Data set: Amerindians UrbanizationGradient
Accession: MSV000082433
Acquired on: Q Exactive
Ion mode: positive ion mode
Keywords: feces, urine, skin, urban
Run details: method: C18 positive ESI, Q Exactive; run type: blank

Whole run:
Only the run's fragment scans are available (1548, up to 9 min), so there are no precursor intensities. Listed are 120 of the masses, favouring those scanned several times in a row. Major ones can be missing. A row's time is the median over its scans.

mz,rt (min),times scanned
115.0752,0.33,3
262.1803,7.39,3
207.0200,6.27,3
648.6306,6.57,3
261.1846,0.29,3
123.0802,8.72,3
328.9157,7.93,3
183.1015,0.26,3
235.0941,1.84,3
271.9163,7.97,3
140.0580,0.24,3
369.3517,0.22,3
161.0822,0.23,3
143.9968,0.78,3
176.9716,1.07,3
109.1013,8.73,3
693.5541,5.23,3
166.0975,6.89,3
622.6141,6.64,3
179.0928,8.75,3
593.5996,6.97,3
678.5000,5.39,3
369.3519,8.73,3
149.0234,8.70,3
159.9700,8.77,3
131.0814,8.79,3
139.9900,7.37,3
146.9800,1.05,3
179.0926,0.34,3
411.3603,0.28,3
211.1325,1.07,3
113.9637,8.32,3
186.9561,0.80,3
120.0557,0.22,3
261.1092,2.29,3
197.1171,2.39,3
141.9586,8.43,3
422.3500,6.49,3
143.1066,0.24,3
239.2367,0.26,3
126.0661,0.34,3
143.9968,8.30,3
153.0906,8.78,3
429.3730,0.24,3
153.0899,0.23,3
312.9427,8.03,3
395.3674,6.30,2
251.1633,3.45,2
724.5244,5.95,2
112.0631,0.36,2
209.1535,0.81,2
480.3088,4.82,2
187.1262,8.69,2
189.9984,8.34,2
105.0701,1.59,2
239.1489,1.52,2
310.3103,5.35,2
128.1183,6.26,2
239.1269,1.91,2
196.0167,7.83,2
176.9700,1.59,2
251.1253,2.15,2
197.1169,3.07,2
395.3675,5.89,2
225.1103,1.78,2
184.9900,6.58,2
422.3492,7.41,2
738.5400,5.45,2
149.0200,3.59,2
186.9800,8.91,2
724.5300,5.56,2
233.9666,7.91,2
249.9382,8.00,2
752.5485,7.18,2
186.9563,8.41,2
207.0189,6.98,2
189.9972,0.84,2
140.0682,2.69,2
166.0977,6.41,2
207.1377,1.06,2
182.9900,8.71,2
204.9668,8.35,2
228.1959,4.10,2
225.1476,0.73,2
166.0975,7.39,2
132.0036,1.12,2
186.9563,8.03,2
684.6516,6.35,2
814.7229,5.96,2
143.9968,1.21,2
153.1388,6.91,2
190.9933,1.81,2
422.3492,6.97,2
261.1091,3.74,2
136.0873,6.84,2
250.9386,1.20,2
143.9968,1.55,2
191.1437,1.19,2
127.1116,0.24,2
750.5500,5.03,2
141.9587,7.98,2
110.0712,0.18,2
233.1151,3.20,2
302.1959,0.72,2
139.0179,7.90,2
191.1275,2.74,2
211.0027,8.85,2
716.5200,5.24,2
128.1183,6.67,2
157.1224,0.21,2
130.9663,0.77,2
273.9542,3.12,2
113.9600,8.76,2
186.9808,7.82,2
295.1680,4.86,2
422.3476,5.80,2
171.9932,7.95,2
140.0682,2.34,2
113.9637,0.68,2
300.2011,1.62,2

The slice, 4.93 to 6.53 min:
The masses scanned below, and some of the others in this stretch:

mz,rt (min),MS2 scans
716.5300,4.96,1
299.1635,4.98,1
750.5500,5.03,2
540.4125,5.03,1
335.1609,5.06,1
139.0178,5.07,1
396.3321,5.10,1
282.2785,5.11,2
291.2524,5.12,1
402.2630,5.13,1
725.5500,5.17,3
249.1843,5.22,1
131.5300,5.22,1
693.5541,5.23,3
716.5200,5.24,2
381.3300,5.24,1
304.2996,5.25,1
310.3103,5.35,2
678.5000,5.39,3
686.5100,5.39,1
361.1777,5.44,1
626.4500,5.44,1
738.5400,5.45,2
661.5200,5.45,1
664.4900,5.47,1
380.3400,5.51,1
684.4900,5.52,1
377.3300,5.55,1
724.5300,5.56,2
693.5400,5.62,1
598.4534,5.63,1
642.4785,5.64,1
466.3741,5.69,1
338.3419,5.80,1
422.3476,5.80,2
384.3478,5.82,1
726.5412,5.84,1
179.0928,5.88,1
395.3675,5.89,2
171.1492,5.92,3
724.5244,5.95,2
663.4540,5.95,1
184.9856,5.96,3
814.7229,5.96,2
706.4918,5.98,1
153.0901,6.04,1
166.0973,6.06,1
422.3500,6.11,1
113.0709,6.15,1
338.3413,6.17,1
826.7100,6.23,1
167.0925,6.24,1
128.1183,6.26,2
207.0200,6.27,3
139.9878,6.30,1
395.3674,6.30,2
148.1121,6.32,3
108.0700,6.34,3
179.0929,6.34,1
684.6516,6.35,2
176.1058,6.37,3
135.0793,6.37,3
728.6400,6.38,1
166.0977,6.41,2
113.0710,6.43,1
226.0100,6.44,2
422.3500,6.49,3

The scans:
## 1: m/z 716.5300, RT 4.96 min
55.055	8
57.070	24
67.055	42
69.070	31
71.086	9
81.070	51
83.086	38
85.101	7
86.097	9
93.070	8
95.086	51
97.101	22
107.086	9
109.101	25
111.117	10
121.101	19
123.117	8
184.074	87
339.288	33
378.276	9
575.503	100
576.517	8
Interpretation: Low-mass fragments fit 123.117 C9H15+, 121.101 C9H13+, 111.117 C8H15+, 109.101 C8H13+, 107.086 C8H11+, 97.101 C7H13+, 95.086 C7H11+, 93.070 C7H9+, 86.097 C5H12N+, 85.101 C6H13+, 83.086 C6H11+, 81.070 C6H9+, 71.086 C5H11+, 69.070 C5H9+, 67.055 C5H7+, 57.070 C4H9+, 55.055 C4H7+.

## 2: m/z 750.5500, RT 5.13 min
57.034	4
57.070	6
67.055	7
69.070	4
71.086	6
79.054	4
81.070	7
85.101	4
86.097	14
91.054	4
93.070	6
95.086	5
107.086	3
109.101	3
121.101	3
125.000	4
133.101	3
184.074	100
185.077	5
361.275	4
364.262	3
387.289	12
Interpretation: Low-mass fragments fit 93.070 C7H9+, 86.097 C5H12N+, 81.070 C6H9+, 71.086 C5H11+, 67.055 C5H7+, 57.070 C4H9+. Candidate ion formulas, none certain: C41H77NNaO9+ 0.27. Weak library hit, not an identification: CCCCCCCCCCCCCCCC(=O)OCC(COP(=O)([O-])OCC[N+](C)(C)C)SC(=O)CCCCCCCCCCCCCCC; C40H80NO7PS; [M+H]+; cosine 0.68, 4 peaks.

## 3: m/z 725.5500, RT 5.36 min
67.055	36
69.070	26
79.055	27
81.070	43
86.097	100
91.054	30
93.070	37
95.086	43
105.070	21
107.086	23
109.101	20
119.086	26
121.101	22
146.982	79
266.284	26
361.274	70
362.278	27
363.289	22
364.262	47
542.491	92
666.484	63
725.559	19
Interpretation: Low-mass fragments fit 121.101 C9H13+, 119.086 C9H11+, 109.101 C8H13+, 107.086 C8H11+, 105.070 C8H9+, 95.086 C7H11+, 93.070 C7H9+, 91.054 C7H7+, 86.097 C5H12N+, 81.070 C6H9+, 79.055 C6H7+, 69.070 C5H9+, 67.055 C5H7+. Often a marker: 91.054 (benzyl or tropylium); isomers are possible.

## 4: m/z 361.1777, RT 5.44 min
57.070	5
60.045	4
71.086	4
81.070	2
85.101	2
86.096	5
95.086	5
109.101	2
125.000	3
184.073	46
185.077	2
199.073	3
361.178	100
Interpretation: Low-mass fragments fit 109.101 C8H13+, 95.086 C7H11+, 86.096 C5H12N+, 85.101 C6H13+, 71.086 C5H11+, 60.045 C2H6NO+, 57.070 C4H9+.

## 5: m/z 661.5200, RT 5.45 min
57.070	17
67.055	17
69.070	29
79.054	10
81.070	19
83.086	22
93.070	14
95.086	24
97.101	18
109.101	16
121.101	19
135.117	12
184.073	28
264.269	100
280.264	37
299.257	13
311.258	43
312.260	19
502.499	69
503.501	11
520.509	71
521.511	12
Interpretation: Low-mass fragments fit 135.117 C10H15+, 121.101 C9H13+, 109.101 C8H13+, 97.101 C7H13+, 95.086 C7H11+, 93.070 C7H9+, 83.086 C6H11+, 81.070 C6H9+, 79.054 C6H7+, 69.070 C5H9+, 67.055 C5H7+, 57.070 C4H9+.

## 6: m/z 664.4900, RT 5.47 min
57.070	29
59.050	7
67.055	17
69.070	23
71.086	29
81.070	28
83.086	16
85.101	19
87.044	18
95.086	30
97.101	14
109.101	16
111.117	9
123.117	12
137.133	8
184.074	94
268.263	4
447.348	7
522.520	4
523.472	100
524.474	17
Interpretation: Composition C35H71NO8P+; not identified further. Confidence 1.00.
Peak assignments: 57.070 = C4H9+; 59.050 = C3H7O+; 67.055 = C5H7+; 69.070 = C5H9+; 71.086 = C5H11+; 81.070 = C6H9+; 83.086 = C6H11+; 85.101 = C6H13+; 87.044 = C4H7O2+; 95.086 = C7H11+; 97.101 = C7H13+; 109.101 = C8H13+; 111.117 = C8H15+; 123.117 = C9H15+; 137.133 = C10H17+; 184.074 = C5H15NO4P+; 523.472 = C33H63O4+

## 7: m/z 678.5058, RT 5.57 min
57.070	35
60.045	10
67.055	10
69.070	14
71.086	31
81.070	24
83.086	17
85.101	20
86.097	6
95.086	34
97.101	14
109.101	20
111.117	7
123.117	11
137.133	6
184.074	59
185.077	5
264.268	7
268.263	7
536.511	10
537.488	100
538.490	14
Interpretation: Composition C36H73NO8P+; not identified further. Confidence 1.00. Likely class: Glycerophospholipids.
Peak assignments: 57.070 = C4H9+; 60.045 = C2H6NO+; 67.055 = C5H7+; 69.070 = C5H9+; 71.086 = C5H11+; 81.070 = C6H9+; 83.086 = C6H11+; 85.101 = C6H13+; 86.097 = C5H12N+; 95.086 = C7H11+; 97.101 = C7H13+; 109.101 = C8H13+; 111.117 = C8H15+; 123.117 = C9H15+; 137.133 = C10H17+; 184.074 = C5H15NO4P+; 264.268 = C18H34N+; 268.263 = C17H34NO+; 537.488 = C34H65O4+

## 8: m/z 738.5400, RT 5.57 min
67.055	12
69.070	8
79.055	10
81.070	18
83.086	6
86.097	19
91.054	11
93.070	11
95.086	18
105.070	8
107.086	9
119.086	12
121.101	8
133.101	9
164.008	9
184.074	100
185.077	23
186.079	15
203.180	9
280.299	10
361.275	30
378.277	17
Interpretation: ether phosphatidylcholine; PC O-34:5; C42H76NO7P; [M+H]+.
Peak assignments: 67.055 = C5H7+; 69.070 = C5H9+; 79.055 = C6H7+; 81.070 = C6H9+; 83.086 = C6H11+; 86.097 = C5H12N+; 91.054 = C7H7+; 93.070 = C7H9+; 95.086 = C7H11+; 105.070 = C8H9+; 107.086 = C8H11+; 119.086 = C9H11+; 121.101 = C9H13+; 133.101 = C10H13+; 184.074 = C5H15NO4P+; 203.180 = C15H23+; 280.299 = C19H38N+; 361.275 = C23H37O3+; 378.277 = C19H41NO4P+

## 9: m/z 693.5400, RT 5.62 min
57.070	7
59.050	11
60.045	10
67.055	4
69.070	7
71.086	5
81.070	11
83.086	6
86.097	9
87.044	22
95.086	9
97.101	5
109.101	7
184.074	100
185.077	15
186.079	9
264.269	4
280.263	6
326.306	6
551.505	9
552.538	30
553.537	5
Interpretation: Low-mass fragments fit 109.101 C8H13+, 97.101 C7H13+, 95.086 C7H11+, 87.044 C4H7O2+, 86.097 C5H12N+, 83.086 C6H11+, 81.070 C6H9+, 69.070 C5H9+, 60.045 C2H6NO+, 59.050 C3H7O+, 57.070 C4H9+.

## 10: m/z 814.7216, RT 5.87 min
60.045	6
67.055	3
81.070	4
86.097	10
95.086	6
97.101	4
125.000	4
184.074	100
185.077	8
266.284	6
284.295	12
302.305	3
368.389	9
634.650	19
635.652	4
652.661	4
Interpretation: Low-mass fragments fit 95.086 C7H11+, 86.097 C5H12N+, 60.045 C2H6NO+.

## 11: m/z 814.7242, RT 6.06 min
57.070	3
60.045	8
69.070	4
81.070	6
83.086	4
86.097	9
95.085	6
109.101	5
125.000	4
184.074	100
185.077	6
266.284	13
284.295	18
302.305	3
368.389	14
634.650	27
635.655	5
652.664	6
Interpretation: Low-mass fragments fit 109.101 C8H13+, 95.085 C7H11+, 86.097 C5H12N+, 81.070 C6H9+, 60.045 C2H6NO+.

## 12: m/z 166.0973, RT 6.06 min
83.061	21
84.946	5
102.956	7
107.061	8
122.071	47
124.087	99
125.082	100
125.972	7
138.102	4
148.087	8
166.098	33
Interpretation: Ion C8H12N3O+, likely [M+H]+ of C8H11N3O; structure open. Confidence 0.87.
Peak assignments: 83.061 = C4H7N2+ (loss of C4H5NO); 107.061 = C6H7N2+ (loss of C2H5NO); 122.071 = C6H8N3+ (loss of C2H4O); 124.087 = C6H10N3+ (loss of C2H2O); 138.102 = C7H12N3+ (loss of CO); 148.087 = C8H10N3+ (loss of H2O); 166.098 = precursor
Ranked candidates for C8H11N3O [M+H]+: N-[(2-methylpyrimidin-4-yl)methyl]acetamide, CC(=O)NCc1ccnc(C)n1, p=0.05; CC(=O)Cc1cnc(C)nc1N (in silico), p=0.05; Cc1ncc(CCC=O)c(N)n1 (in silico), p=0.03; something else, p=0.87

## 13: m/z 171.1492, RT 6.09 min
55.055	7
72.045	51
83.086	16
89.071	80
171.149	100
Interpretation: Ion C9H19N2O+, likely [M+H]+ of C9H18N2O; structure open. Confidence 0.90.
Peak assignments: 55.055 = C4H7+; 72.045 = C3H6NO+ (loss of C6H13N); 83.086 = C6H11+ (loss of C3H8N2O); 89.071 = C3H9N2O+ (loss of C6H10); 171.149 = precursor
Ranked candidates for C9H18N2O [M+H]+: 3-Cyclohexyl-1,1-dimethylurea, CN(C)C(=O)NC1CCCCC1, p=0.28; something else, p=0.72

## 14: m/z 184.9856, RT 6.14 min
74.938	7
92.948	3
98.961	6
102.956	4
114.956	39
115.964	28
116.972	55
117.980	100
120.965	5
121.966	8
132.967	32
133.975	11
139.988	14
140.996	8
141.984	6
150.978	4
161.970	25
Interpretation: Reads as inorganic or metal-containing ion. Confidence 0.80.

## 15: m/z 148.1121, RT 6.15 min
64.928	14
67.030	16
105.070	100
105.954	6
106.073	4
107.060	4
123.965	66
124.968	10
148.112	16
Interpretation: Composition C10H14N+; not identified further. A better scan would help confirm this. Confidence 0.97.
Peak assignments: 105.070 = C8H9+ (loss of C2H5N); 148.112 = precursor

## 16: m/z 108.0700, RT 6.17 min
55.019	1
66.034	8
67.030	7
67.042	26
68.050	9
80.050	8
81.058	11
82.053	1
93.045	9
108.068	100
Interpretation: Low-mass fragments fit 93.045 C5H5N2+, 80.050 C5H6N+, 68.050 C4H6N+, 67.030 C3H3N2+, 66.034 C4H4N+.

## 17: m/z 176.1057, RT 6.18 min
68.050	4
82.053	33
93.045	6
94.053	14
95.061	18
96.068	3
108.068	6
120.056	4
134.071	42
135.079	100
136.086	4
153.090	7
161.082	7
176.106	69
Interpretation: Low-mass fragments fit 134.071 C7H8N3+.

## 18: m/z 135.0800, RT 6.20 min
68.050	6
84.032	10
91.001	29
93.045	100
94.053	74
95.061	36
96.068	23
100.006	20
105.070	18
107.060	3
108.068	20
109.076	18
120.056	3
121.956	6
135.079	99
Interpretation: Losses from the precursor: HCN to 108.068, CH2O to 105.070. Low-mass fragments fit 105.070 C8H9+, 95.061 C5H7N2+, 93.045 C5H5N2+, 68.050 C4H6N+.

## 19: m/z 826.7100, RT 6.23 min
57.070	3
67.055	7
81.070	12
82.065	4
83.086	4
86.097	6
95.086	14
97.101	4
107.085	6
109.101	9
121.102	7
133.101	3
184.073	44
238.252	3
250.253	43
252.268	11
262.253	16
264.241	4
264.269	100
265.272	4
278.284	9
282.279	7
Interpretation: Fragments are those of a hexosylceramide. Mass fits HexCer 43:1;O2, C49H95NO8, as [M+H]+.
Peak assignments: 67.055 = C5H7+; 81.070 = C6H9+; 95.086 = C7H11+; 107.085 = C8H11+; 109.101 = C8H13+; 121.102 = C9H13+; 250.253 = C17H32N+; 252.268 = C17H34N+; 262.253 = C18H32N+; 264.269 = C18H34N+; 278.284 = C19H36N+; 282.279 = C18H36NO+

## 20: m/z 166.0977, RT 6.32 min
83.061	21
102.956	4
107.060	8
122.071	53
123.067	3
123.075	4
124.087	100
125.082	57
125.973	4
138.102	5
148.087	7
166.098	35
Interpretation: Ion C8H12N3O+, likely [M+H]+ of C8H11N3O; structure open. Confidence 0.89.
Peak assignments: 83.061 = C4H7N2+ (loss of C4H5NO); 107.060 = C6H7N2+ (loss of C2H5NO); 122.071 = C6H8N3+ (loss of C2H4O); 124.087 = C6H10N3+ (loss of C2H2O); 138.102 = C7H12N3+ (loss of CO); 148.087 = C8H10N3+ (loss of H2O); 166.098 = precursor
Ranked candidates for C8H11N3O [M+H]+: N-[(2-methylpyrimidin-4-yl)methyl]acetamide, CC(=O)NCc1ccnc(C)n1, p=0.05; CC(=O)Cc1cnc(C)nc1N (in silico), p=0.05; Cc1ncc(CCC=O)c(N)n1 (in silico), p=0.03; something else, p=0.87

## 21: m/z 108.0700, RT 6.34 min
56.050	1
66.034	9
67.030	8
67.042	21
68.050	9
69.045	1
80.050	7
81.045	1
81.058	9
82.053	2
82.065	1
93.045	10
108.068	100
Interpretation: Low-mass fragments fit 93.045 C5H5N2+, 81.045 C4H5N2+, 80.050 C5H6N+, 68.050 C4H6N+, 67.030 C3H3N2+, 66.034 C4H4N+.

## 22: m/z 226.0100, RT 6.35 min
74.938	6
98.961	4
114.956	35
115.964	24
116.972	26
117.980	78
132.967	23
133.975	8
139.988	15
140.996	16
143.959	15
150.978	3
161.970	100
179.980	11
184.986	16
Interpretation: Reads as inorganic or metal-containing ion. Confidence 0.80.

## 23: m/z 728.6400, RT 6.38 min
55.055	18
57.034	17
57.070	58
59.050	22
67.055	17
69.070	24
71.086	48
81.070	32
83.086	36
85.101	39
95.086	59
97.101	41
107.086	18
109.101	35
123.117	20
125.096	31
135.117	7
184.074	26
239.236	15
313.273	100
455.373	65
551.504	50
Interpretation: Composition C43H86NO7+; not identified further. Confidence 1.00. Likely class: Glycerolipids.
Peak assignments: 55.055 = C4H7+; 57.034 = C3H5O+; 57.070 = C4H9+; 59.050 = C3H7O+; 67.055 = C5H7+; 69.070 = C5H9+; 71.086 = C5H11+; 81.070 = C6H9+; 83.086 = C6H11+; 85.101 = C6H13+; 95.086 = C7H11+; 97.101 = C7H13+; 107.086 = C8H11+; 109.101 = C8H13+; 123.117 = C9H15+; 125.096 = C8H13O+; 135.117 = C10H15+; 313.273 = C19H37O3+; 455.373 = C27H51O5+; 551.504 = C35H67O4+

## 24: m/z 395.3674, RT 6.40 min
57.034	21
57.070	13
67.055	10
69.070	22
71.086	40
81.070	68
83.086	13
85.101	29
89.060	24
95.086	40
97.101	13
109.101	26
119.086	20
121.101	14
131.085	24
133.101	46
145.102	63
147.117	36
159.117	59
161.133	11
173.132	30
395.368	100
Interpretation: Ion C29H47+, likely [M+H-2H2O]+ of C29H50O2; structure open. Confidence 0.85. Likely class: Steroids and steroid derivatives.
Peak assignments: 57.070 = C4H9+; 67.055 = C5H7+; 69.070 = C5H9+; 71.086 = C5H11+; 81.070 = C6H9+; 83.086 = C6H11+; 85.101 = C6H13+; 95.086 = C7H11+; 97.101 = C7H13+; 109.101 = C8H13+; 119.086 = C9H11+; 121.101 = C9H13+; 131.085 = C10H11+; 133.101 = C10H13+; 145.102 = C11H13+; 147.117 = C11H15+; 159.117 = C12H15+; 161.133 = C12H17+; 173.132 = C13H17+; 395.368 = precursor

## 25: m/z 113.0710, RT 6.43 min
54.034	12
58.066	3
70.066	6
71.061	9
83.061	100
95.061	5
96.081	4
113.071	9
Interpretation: Ion C5H9N2O+, likely [M+H]+ of C5H8N2O; structure open. Confidence 0.77.
Peak assignments: 54.034 = C3H4N+ (loss of C2H5NO); 70.066 = C4H8N+ (loss of HNCO); 71.061 = C3H7N2+ (loss of C2H2O); 83.061 = C4H7N2+ (loss of CH2O); 95.061 = C5H7N2+ (loss of H2O); 113.071 = precursor

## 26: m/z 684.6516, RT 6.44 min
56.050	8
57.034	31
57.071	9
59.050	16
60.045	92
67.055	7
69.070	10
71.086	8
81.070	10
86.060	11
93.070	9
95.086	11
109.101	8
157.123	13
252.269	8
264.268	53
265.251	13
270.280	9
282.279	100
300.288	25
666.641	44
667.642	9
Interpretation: Ion C42H86NO5+, likely [M+H]+ of C42H85NO5; structure open. Confidence 0.98. Likely class: Sphingolipids.
Peak assignments: 56.050 = C3H6N+; 57.034 = C3H5O+; 57.071 = C4H9+; 59.050 = C3H7O+; 60.045 = C2H6NO+; 67.055 = C5H7+; 69.070 = C5H9+; 71.086 = C5H11+; 81.070 = C6H9+; 86.060 = C4H8NO+; 93.070 = C7H9+; 95.086 = C7H11+; 109.101 = C8H13+; 157.123 = C9H17O2+; 252.269 = C17H34N+; 264.268 = C18H34N+; 270.280 = C17H36NO+; 282.279 = C18H36NO+; 666.641 = C42H84NO4+ (loss of H2O)

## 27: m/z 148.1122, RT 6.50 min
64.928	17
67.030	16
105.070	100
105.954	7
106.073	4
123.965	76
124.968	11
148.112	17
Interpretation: Composition C10H14N+; not identified further. A better scan would help confirm this. Some main peaks are unassigned, so the spectrum may be mixed.

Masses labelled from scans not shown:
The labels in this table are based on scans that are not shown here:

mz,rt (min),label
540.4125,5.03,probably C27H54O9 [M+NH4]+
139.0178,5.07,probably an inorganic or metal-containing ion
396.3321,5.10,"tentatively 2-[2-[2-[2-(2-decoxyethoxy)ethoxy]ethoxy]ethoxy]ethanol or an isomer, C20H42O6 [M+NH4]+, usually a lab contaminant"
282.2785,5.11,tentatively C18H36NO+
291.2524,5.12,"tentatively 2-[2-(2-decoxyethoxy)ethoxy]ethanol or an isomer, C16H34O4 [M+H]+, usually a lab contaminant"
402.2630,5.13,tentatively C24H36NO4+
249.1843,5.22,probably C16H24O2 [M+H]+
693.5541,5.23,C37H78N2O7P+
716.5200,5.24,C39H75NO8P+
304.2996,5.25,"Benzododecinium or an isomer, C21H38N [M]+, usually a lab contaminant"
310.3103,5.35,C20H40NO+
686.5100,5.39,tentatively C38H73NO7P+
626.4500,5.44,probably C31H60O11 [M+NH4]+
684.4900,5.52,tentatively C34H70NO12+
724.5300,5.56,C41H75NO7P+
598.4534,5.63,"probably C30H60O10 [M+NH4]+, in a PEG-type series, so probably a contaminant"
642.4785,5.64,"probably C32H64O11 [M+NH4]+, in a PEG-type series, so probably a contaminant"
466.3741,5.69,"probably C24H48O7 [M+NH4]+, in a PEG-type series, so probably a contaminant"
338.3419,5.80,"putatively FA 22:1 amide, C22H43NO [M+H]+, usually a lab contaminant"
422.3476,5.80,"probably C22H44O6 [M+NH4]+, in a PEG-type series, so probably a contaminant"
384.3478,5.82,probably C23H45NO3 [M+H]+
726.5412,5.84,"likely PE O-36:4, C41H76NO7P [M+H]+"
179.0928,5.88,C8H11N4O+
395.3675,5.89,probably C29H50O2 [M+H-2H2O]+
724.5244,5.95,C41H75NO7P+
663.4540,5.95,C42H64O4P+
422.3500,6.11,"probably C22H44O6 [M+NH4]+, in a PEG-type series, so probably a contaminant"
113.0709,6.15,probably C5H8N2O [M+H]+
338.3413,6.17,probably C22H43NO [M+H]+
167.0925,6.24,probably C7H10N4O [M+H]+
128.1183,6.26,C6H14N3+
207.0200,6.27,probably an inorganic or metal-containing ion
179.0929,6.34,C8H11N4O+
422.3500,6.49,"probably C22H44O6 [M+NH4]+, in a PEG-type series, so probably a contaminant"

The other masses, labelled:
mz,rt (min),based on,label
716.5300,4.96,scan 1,no label
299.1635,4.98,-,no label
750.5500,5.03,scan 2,no label
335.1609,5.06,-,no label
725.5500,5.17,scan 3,no label
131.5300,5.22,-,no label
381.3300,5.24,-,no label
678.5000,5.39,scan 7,C36H73NO8P+
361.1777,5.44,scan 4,no label
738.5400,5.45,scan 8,"PC O-34:5, C42H76NO7P [M+H]+"
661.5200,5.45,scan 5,no label
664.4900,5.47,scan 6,C35H71NO8P+
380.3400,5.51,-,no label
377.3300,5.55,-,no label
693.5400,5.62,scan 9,no label
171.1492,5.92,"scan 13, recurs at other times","probably C9H18N2O [M+H]+ (perhaps background, or a peak's tail)"
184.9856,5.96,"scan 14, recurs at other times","probably an inorganic or metal-containing ion (perhaps background, or a peak's tail)"
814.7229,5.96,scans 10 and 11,no label
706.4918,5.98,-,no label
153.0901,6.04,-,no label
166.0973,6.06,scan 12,probably C8H11N3O [M+H]+
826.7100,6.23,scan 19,"HexCer 43:1;O2, C49H95NO8 [M+H]+"
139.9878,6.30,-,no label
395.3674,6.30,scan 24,probably C29H50O2 [M+H-2H2O]+
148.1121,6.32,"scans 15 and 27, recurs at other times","probably C10H14N+ (perhaps background, or a peak's tail)"
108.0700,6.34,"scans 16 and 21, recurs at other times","no label (perhaps background, or a peak's tail)"
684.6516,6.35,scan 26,probably C42H85NO5 [M+H]+
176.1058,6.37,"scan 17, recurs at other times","no label (perhaps background, or a peak's tail)"
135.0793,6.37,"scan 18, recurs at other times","no label (perhaps background, or a peak's tail)"
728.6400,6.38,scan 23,C43H86NO7+
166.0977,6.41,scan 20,probably C8H11N3O [M+H]+
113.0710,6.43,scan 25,probably C5H8N2O [M+H]+
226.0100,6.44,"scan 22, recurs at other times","probably an inorganic or metal-containing ion (perhaps background, or a peak's tail)"